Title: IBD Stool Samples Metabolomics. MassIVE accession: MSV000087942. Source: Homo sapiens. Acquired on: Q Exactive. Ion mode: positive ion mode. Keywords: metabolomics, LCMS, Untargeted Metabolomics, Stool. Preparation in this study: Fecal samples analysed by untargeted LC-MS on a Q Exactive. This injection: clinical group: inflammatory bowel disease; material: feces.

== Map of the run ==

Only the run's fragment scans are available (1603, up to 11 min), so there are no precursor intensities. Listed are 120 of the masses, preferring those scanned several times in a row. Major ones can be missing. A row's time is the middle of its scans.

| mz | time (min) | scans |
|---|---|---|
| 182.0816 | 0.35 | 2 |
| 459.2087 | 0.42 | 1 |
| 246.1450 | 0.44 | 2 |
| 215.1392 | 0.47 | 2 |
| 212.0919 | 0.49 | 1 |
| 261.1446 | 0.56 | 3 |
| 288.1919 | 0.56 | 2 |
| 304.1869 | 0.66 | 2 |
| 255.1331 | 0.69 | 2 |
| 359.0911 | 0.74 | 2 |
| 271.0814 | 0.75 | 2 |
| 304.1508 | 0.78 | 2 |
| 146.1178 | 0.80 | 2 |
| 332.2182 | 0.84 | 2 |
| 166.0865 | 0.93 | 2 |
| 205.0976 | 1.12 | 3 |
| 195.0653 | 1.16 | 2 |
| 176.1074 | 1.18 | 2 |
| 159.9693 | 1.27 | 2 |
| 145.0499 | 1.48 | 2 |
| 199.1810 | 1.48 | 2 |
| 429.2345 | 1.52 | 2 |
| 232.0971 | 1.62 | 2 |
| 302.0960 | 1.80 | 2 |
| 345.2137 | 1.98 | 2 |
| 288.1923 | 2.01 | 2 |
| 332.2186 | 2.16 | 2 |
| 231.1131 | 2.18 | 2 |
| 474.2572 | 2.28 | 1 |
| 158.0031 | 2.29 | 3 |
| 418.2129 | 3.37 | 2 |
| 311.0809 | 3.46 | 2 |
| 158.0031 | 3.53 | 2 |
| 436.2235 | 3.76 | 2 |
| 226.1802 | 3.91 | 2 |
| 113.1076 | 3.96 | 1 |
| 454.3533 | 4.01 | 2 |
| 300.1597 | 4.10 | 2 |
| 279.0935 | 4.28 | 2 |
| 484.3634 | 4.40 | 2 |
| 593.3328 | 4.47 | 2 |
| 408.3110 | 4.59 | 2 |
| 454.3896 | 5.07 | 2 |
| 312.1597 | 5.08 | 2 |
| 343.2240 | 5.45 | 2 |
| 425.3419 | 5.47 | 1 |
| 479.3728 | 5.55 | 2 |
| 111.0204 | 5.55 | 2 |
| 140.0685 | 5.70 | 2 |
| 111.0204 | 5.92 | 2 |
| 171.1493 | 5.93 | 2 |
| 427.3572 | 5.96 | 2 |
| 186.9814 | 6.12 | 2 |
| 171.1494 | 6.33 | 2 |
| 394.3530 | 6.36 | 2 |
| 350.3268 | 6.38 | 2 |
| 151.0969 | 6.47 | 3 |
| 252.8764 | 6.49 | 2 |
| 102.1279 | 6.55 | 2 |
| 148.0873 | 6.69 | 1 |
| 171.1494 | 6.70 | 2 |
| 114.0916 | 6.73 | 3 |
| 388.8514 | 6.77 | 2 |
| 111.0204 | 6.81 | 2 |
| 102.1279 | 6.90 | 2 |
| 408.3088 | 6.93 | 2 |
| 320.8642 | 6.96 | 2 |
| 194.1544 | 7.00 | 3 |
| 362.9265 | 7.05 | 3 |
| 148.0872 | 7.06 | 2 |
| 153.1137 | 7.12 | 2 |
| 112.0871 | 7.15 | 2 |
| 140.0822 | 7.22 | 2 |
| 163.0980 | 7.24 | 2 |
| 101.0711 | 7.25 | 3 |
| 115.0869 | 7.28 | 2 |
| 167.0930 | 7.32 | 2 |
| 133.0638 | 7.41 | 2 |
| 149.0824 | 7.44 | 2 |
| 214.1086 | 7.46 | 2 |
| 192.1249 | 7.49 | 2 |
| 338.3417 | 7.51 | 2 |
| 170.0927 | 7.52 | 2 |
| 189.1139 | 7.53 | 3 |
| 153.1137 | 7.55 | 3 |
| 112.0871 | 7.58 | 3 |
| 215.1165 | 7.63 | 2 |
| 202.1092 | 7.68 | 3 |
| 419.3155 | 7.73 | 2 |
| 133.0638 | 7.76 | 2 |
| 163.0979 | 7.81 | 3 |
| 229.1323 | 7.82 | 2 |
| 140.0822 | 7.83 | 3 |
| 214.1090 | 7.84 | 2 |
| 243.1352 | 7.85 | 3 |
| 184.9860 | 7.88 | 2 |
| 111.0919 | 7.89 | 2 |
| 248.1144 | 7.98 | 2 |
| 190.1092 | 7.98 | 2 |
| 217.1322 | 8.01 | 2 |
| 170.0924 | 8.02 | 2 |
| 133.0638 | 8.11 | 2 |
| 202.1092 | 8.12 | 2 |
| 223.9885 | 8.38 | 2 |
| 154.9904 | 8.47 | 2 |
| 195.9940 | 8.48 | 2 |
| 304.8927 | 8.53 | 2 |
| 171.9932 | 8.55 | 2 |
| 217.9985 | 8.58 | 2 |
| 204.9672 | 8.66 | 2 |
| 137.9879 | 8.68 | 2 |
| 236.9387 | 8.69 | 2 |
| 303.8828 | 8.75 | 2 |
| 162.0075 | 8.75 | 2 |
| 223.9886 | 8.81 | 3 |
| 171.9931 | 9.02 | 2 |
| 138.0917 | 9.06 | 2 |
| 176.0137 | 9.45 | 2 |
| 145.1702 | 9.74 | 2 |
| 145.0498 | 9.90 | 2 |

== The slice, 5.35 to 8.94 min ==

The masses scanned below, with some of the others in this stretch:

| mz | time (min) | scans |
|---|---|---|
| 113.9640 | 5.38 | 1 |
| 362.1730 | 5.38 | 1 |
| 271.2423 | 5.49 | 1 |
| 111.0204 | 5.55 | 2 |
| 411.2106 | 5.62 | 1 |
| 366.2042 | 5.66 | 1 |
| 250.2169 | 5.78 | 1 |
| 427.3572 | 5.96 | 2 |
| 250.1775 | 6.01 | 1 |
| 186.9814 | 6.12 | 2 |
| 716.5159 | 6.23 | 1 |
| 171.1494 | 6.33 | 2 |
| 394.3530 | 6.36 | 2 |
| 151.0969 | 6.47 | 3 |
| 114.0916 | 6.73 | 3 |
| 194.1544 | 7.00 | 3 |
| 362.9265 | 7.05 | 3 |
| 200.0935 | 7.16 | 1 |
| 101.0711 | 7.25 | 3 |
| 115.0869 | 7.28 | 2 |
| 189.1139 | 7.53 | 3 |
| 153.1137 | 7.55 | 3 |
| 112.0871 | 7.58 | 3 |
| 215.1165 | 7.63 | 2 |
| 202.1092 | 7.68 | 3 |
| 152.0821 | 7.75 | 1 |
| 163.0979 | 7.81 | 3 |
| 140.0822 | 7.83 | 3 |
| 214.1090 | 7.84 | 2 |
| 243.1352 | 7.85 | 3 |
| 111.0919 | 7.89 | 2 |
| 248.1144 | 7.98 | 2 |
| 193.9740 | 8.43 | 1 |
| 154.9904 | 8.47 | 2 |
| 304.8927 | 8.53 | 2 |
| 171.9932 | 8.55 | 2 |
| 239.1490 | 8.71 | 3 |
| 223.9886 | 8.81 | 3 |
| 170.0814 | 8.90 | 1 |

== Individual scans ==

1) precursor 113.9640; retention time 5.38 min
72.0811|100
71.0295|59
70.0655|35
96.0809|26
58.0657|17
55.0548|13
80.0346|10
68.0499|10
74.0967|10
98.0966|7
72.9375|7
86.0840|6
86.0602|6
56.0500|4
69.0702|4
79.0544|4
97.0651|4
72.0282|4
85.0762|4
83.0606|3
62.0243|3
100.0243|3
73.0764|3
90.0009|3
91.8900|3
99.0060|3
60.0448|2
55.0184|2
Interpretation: Unassigned.

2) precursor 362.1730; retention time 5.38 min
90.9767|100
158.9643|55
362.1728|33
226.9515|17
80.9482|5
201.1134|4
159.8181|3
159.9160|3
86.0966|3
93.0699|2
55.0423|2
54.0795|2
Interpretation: The ion is C21H25NNaO3+. This ion alone may not settle the call. Much of the strong signal is not assigned to this ion.

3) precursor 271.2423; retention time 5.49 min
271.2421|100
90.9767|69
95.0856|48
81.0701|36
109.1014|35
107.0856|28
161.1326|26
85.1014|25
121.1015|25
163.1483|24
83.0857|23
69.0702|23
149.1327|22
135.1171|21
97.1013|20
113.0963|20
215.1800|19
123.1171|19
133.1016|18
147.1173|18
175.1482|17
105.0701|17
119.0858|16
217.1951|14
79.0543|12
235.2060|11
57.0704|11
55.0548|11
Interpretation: The ion is C20H31+.
Peak formulas, by exact mass: 55.0548 = C4H7+; 57.0704 = C4H9+; 69.0702 = C5H9+; 79.0543 = C6H7+; 81.0701 = C6H9+; 83.0857 = C6H11+; 85.1014 = C6H13+; 95.0856 = C7H11+; 97.1013 = C7H13+; 105.0701 = C8H9+; 107.0856 = C8H11+; 109.1014 = C8H13+; 119.0858 = C9H11+; 121.1015 = C9H13+; 123.1171 = C9H15+; 133.1016 = C10H13+; 135.1171 = C10H15+; 147.1173 = C11H15+; 149.1327 = C11H17+; 161.1326 = C12H17+; 163.1483 = C12H19+; 175.1482 = C13H19+ (C7H12 lost); 215.1800 = C16H23+ (C4H8 lost); 217.1951 = C16H25+ (C4H6 lost); 271.2421 = C20H31+ (precursor)

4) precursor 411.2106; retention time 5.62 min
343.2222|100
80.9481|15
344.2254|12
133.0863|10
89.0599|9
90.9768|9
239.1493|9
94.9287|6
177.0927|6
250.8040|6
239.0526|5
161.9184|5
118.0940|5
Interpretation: Low-mass fragments fit 133.0863 C6H13O3+, 89.0599 C4H9O2+.

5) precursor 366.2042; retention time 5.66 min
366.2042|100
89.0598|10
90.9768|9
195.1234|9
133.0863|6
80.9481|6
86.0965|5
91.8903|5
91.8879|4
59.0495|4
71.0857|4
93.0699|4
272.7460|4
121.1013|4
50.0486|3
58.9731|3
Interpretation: Tentatively Piperolein B, O=C(CCCCCCC=Cc1ccc2c(c1)OCO2)N1CCCCC1 (C21H29NO3, [M+Na]+). Class: Benzodioxoles. This ion alone may not settle the call.
Peak formulas, by exact mass: 59.0495 = C3H7O+; 71.0857 = C5H11+; 86.0965 = C5H12N+; 93.0699 = C7H9+; 121.1013 = C9H13+; 366.2042 = C21H29NNaO3+ (precursor)

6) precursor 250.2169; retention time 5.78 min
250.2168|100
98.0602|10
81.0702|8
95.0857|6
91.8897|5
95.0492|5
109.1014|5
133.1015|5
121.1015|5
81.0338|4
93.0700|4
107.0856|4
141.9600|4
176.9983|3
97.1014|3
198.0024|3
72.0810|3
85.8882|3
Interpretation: C16H28NO+; most likely C16H27NO as [M+H]+. No structure assigned.
Peak formulas, by exact mass: 72.0810 = C4H10N+; 81.0338 = C5H5O+; 81.0702 = C6H9+; 93.0700 = C7H9+; 95.0492 = C6H7O+; 95.0857 = C7H11+; 97.1014 = C7H13+; 98.0602 = C5H8NO+; 107.0856 = C8H11+; 109.1014 = C8H13+; 121.1015 = C9H13+; 133.1015 = C10H13+; 250.2168 = C16H28NO+ (precursor)

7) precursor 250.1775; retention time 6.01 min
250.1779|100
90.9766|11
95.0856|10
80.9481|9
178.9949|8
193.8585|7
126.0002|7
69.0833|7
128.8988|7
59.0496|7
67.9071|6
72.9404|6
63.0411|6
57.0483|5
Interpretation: The ion is C13H25NNaO2+. This ion alone may not settle the call.

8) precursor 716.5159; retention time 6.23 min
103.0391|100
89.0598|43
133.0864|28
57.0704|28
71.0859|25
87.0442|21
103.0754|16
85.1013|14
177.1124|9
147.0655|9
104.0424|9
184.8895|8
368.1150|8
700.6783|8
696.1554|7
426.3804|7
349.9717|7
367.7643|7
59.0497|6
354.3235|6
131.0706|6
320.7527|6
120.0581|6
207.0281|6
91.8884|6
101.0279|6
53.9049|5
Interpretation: [M+NH4]+ of C35H70O13; a weak lead is CCCCCCCCCCCCCOCCOCCOCCOCCOCCOCCOCCOCCOCCOCCOCC(=O)O or something close to it. Class: Carboxylic acids and derivatives.
Peak formulas, by exact mass: 57.0704 = C4H9+; 59.0497 = C3H7O+; 71.0859 = C5H11+; 85.1013 = C6H13+; 87.0442 = C4H7O2+; 89.0598 = C4H9O2+; 103.0391 = C4H7O3+; 103.0754 = C5H11O2+; 131.0706 = C6H11O3+; 133.0864 = C6H13O3+; 147.0655 = C6H11O4+; 177.1124 = C8H17O4+

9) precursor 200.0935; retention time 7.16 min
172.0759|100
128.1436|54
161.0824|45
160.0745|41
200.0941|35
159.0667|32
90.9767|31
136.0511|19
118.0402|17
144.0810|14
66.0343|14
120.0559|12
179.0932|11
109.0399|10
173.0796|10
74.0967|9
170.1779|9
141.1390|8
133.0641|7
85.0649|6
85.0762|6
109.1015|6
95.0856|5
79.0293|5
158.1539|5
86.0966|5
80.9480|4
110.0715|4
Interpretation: Tentative composition C10H10N5+. The call may need more than this one scan.

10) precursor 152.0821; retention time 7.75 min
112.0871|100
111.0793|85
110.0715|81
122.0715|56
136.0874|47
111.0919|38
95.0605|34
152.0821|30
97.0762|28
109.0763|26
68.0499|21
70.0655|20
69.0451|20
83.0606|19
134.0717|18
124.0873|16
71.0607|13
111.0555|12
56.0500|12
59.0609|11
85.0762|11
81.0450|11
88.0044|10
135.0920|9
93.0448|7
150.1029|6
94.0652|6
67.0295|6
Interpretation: C7H10N3O+; most likely C7H9N3O as [M+H]+. No structure assigned.
Peak formulas, by exact mass: 56.0500 = C3H6N+ (C4H4N2O lost); 59.0609 = C2H7N2+ (C5H3NO lost); 67.0295 = C3H3N2+ (C4H7NO lost); 68.0499 = C4H6N+ (C3H4N2O lost); 69.0451 = C3H5N2+ (C4H5NO lost); 70.0655 = C4H8N+ (C3H2N2O lost); 71.0607 = C3H7N2+ (C4H3NO lost); 81.0450 = C4H5N2+ (C3H5NO lost); 83.0606 = C4H7N2+ (C3H3NO lost); 85.0762 = C4H9N2+ (C3HNO lost); 93.0448 = C5H5N2+ (C2H5NO lost); 94.0652 = C6H8N+ (CH2N2O lost); 95.0605 = C5H7N2+ (C2H3NO lost); 97.0762 = C5H9N2+ (C2HNO lost); 109.0763 = C6H9N2+ (HNCO lost); 110.0715 = C5H8N3+ (C2H2O lost); 111.0555 = C5H7N2O+ (C2H3N lost); 122.0715 = C6H8N3+ (CH2O lost); 124.0873 = C6H10N3+ (CO lost); 134.0717 = C7H8N3+ (H2O lost); 152.0821 = C7H10N3O+ (precursor)

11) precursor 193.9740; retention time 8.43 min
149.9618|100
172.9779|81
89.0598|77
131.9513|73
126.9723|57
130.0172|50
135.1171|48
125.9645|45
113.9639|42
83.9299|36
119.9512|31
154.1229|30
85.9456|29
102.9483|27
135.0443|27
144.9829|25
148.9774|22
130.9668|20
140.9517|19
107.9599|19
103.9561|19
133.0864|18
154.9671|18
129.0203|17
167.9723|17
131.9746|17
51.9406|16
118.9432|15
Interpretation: Reads as inorganic or metal-containing ion.

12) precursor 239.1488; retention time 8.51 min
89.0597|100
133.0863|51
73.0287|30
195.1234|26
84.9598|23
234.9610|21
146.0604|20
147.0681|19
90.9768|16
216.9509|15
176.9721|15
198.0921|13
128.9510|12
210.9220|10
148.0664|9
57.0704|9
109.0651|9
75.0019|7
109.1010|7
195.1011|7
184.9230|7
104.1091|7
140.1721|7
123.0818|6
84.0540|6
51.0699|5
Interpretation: Likely pentaethylene glycol, OCCOCCOCCOCCOCCO or a close isomer (C10H22O6, [M+H]+). Class: Organooxygen compounds.
Peak formulas, by exact mass: 57.0704 = C4H9+; 73.0287 = C3H5O2+; 89.0597 = C4H9O2+; 109.0651 = C7H9O+; 109.1010 = C8H13+; 133.0863 = C6H13O3+; 195.1234 = C8H19O5+ (C2H4O lost)
Structure candidates for C10H22O6 [M+H]+, most likely first: pentaethylene glycol, OCCOCCOCCOCCOCCO: 43%; none of these: 57%

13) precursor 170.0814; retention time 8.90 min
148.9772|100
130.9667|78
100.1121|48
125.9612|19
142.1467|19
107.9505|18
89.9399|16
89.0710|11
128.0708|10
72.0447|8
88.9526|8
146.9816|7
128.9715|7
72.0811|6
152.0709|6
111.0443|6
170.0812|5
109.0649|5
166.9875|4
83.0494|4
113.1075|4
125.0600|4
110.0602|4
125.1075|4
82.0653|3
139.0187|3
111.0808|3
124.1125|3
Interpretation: Tentative composition C8H12NO3+. This ion alone may not settle the call. Much of the strong signal is not assigned to this ion.

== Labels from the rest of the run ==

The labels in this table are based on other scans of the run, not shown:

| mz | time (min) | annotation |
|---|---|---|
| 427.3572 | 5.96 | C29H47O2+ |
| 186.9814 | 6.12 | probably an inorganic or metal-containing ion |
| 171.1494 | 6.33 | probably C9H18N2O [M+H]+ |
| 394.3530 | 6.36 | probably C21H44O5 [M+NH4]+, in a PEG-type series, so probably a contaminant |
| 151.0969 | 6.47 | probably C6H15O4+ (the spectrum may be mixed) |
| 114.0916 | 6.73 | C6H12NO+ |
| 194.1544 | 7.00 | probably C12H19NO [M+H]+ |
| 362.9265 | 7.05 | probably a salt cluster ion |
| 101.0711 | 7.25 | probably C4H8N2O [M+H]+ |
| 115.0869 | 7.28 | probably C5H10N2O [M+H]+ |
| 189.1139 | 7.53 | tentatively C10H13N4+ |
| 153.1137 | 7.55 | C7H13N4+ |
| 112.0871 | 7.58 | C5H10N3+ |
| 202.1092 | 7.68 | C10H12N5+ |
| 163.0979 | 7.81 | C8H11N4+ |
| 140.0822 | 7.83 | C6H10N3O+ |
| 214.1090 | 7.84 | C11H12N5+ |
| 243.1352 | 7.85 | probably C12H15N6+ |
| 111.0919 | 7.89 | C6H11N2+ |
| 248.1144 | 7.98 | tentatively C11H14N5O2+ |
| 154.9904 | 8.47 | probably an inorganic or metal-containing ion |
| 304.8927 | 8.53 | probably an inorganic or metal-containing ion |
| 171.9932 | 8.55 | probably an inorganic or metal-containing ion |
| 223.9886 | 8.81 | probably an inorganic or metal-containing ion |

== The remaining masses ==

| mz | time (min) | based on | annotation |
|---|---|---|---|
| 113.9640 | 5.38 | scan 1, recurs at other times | unlabelled (perhaps background, or a peak's tail) |
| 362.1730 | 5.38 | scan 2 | probably C21H25NNaO3+ (the spectrum may be mixed) |
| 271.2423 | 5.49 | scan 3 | C20H31+ |
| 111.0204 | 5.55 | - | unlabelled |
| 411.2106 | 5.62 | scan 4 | unlabelled |
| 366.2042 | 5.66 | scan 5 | tentatively Piperolein B, C21H29NO3 [M+Na]+ |
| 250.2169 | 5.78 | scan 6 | probably C16H27NO [M+H]+ |
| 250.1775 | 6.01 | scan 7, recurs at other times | probably C13H25NNaO2+ (perhaps background, or a peak's tail) |
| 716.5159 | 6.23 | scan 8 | tentatively CCCCCCCCCCCCCOCCOCCOCCOCCOCCOCCOCCOCCOCCOCCOCC(=O)O or an isomer, C35H70O13 [M+NH4]+, usually a lab contaminant |
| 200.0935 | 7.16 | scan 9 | tentatively C10H10N5+ |
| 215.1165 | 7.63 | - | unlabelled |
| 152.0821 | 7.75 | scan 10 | probably C7H9N3O [M+H]+ |
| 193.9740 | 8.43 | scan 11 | probably an inorganic or metal-containing ion |
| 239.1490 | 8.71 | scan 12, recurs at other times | likely pentaethylene glycol or an isomer, C10H22O6 [M+H]+, usually a lab contaminant (perhaps background, or a peak's tail) |
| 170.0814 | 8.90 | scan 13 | tentatively C8H12NO3+ (the spectrum may be mixed) |